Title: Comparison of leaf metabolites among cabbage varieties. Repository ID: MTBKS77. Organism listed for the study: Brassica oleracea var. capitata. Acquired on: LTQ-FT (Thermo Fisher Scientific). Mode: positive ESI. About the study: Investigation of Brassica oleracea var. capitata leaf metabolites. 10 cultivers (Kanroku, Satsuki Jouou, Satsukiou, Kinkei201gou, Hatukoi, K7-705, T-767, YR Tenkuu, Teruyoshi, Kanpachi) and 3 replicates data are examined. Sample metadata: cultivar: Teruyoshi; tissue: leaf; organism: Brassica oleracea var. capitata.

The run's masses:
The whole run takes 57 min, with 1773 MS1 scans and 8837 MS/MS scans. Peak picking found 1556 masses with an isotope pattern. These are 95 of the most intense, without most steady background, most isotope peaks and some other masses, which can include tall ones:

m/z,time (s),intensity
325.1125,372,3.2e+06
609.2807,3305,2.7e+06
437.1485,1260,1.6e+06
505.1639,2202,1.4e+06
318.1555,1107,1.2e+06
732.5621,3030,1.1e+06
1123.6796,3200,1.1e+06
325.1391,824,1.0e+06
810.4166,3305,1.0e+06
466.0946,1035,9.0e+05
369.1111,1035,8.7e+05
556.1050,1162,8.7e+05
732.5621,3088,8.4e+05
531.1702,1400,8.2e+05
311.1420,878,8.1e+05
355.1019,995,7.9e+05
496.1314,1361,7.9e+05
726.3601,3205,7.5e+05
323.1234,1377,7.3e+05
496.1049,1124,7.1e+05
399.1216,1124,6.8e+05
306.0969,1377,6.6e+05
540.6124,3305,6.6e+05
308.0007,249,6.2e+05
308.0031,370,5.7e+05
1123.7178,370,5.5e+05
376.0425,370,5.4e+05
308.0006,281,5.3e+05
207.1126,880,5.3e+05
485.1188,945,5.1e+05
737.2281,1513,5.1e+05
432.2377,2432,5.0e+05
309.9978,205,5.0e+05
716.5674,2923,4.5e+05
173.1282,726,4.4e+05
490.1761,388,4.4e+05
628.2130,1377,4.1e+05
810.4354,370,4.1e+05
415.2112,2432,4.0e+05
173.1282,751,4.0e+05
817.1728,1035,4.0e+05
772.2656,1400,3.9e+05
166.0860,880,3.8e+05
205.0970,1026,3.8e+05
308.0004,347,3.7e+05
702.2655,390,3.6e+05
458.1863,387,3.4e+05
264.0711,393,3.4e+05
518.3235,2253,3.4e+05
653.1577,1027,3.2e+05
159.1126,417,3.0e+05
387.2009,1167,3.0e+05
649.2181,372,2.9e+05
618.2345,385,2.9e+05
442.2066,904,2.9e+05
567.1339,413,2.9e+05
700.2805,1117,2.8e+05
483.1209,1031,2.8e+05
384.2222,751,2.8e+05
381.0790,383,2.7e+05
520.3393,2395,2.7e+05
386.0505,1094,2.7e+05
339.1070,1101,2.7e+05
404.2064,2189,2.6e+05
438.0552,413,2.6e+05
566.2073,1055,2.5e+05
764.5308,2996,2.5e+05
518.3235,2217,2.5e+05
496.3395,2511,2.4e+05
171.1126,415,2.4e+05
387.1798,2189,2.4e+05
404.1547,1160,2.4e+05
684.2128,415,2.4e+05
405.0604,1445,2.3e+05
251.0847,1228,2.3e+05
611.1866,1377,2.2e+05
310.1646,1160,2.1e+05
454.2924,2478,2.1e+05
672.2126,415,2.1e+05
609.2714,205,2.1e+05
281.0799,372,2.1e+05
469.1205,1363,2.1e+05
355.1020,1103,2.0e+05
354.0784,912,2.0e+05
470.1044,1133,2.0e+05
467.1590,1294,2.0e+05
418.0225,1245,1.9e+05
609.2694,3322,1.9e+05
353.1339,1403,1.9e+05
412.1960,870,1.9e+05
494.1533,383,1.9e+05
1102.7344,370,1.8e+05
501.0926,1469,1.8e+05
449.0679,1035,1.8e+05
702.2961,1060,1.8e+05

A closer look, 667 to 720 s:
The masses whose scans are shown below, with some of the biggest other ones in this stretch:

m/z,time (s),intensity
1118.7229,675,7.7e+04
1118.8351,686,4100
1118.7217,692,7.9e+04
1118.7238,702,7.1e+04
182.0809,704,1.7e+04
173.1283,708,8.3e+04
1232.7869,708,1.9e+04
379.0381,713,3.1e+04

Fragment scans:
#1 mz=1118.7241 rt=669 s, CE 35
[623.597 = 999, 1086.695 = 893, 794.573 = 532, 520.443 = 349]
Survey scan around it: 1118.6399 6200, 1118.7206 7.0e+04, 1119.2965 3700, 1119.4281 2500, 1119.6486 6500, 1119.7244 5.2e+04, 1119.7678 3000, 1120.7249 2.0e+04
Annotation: Tentative composition C55H110NO17P2+.
Peak formulas, by exact mass: m/z 623.597 C40H79O4+; m/z 1086.695 C54H106NO16P2+ (CH4O lost)

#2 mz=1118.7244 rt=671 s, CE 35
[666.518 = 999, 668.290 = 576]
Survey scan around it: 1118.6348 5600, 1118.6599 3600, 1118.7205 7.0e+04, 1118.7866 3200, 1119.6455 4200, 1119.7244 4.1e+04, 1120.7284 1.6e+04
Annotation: [M+NH4]+ of C60H92N8O11; a weak lead is Aureobasidin A, CCC(C)C1NC(=O)C2CCCN2C(=O)C(Cc2ccccc2)N(C)C(=O)C(Cc2ccccc2)NC(=O)C(C(C)C)N(C)C(=O)C(C(C)CC)OC(=O)C(C(C)(C)O)N(C)C(=O)C(CC(C)C)NC(=O)C(C(C)C)N(C)C1=O or something close to it. This ion alone may not settle the call.
Peak formulas, by exact mass: m/z 668.290 C33H42N5O10+

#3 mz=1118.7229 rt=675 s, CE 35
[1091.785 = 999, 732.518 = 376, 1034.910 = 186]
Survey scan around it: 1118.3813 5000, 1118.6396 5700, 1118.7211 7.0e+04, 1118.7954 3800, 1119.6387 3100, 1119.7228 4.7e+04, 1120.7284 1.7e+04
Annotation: Tentative composition C60H96N9O11+. This ion alone may not settle the call. Much of the strong signal is not assigned to this ion.

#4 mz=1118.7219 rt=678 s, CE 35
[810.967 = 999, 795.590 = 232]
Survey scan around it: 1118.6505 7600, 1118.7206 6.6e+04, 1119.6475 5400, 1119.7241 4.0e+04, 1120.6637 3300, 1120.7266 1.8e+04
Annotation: Tentative composition C60H96N9O11+. This ion alone may not settle the call. Much of the strong signal is not assigned to this ion.

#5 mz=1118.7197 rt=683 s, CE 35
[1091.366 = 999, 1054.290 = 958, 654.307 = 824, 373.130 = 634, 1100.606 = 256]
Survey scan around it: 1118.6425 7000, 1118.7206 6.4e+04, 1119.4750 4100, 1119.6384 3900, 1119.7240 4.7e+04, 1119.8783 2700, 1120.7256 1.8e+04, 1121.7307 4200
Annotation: Tentative composition C60H96N9O11+. This ion alone may not settle the call. Much of the strong signal is not assigned to this ion.

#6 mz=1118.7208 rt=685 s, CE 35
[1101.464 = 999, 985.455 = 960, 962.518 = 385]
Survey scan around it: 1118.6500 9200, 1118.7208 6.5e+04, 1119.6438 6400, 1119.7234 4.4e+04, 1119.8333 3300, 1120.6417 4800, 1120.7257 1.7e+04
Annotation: Tentative composition C60H96N9O11+. This ion alone may not settle the call. Much of the strong signal is not assigned to this ion.

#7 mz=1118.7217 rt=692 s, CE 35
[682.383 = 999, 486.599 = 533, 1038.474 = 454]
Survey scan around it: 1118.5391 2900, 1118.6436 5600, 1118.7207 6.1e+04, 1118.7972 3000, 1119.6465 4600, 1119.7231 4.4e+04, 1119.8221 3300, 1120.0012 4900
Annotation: Tentative composition C60H96N9O11+. This ion alone may not settle the call.

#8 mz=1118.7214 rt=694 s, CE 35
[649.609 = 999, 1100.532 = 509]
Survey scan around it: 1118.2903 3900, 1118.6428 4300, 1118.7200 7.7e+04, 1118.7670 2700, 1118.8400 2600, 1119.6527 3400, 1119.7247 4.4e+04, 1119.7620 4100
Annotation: [M+NH4]+ of C60H92N8O11; a weak lead is Aureobasidin A, CCC(C)C1NC(=O)C2CCCN2C(=O)C(Cc2ccccc2)N(C)C(=O)C(Cc2ccccc2)NC(=O)C(C(C)C)N(C)C(=O)C(C(C)CC)OC(=O)C(C(C)(C)O)N(C)C(=O)C(CC(C)C)NC(=O)C(C(C)C)N(C)C1=O or something close to it. This ion alone may not settle the call.

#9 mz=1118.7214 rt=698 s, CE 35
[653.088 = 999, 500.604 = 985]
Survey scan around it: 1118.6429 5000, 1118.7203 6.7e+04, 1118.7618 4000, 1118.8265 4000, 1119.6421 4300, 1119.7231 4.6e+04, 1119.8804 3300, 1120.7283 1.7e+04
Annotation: Tentative composition C60H96N9O11+. This ion alone may not settle the call. Much of the strong signal is not assigned to this ion.

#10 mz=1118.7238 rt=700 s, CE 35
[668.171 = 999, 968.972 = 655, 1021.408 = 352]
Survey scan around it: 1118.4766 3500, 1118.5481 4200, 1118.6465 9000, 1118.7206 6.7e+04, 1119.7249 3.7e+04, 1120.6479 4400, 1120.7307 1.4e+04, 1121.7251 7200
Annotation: Tentative composition C60H96N9O11+. This ion alone may not settle the call. Much of the strong signal is not assigned to this ion.

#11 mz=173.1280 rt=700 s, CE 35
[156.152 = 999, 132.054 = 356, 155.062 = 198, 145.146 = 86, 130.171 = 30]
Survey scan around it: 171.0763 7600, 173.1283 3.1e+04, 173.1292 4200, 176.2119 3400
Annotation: Tentative composition C8H17N2O2+. This scan alone may not settle the call. Much of the strong signal is not assigned to this ion.

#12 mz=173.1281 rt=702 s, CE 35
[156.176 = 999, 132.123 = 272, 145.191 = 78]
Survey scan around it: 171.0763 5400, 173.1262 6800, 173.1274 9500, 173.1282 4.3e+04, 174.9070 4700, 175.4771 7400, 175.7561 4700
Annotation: Tentative composition C8H17N2O2+. This scan alone may not settle the call. Much of the strong signal is not assigned to this ion.

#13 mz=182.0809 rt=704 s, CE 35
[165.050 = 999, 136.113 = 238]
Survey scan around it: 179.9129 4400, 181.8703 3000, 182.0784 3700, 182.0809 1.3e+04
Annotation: Ion formula C9H12NO3+; adduct and structure open. Much of the strong signal is not assigned to this ion.

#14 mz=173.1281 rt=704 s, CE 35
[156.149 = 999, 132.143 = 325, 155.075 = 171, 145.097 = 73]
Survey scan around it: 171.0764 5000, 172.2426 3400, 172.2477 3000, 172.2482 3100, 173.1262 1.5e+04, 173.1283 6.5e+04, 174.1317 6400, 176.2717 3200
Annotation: Tentative composition C8H17N2O2+. This scan alone may not settle the call. Much of the strong signal is not assigned to this ion.

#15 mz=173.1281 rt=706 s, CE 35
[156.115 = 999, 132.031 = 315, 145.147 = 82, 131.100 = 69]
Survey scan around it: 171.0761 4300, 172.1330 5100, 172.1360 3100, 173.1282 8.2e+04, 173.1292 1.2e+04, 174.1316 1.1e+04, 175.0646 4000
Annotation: Tentative composition C8H17N2O2+. This scan alone may not settle the call. Much of the strong signal is not assigned to this ion.

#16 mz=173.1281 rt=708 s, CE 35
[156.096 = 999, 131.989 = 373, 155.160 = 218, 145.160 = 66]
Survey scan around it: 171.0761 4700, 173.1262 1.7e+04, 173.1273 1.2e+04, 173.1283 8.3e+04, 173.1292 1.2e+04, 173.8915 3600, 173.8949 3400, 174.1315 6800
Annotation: Tentative composition C8H17N2O2+. This scan alone may not settle the call. Much of the strong signal is not assigned to this ion.

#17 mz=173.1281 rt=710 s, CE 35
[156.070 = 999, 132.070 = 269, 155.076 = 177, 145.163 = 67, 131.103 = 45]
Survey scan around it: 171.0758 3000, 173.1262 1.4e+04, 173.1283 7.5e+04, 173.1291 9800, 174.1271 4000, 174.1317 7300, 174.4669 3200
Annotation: Tentative composition C8H17N2O2+. This scan alone may not settle the call. Much of the strong signal is not assigned to this ion.

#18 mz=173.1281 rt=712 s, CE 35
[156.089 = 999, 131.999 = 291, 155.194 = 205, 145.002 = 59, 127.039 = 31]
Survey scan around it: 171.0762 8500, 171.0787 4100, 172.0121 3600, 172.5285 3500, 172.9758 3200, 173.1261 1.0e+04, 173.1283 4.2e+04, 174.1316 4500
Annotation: Tentative composition C8H17N2O2+. This scan alone may not settle the call.

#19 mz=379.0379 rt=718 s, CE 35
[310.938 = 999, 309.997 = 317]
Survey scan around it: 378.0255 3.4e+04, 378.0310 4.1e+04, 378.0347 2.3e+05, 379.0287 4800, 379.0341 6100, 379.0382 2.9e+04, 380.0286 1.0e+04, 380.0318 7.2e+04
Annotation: Reads as inorganic or metal-containing ion.

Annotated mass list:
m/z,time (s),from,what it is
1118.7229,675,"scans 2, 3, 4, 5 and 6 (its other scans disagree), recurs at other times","tentatively Aureobasidin A or an isomer, C60H92N8O11 [M+NH4]+ (perhaps background, or a peak's tail)"
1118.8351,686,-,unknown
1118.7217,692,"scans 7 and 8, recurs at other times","tentatively Aureobasidin A or an isomer, C60H92N8O11 [M+NH4]+ (perhaps background, or a peak's tail)"
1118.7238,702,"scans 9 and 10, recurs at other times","tentatively C60H96N9O11+ (the spectrum may be mixed) (perhaps background, or a peak's tail)"
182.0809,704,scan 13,probably C9H12NO3+ (the spectrum may be mixed)
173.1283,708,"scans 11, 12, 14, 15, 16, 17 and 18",tentatively C8H17N2O2+ (the spectrum may be mixed)
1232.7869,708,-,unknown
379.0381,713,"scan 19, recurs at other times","probably an inorganic or metal-containing ion (perhaps background, or a peak's tail)"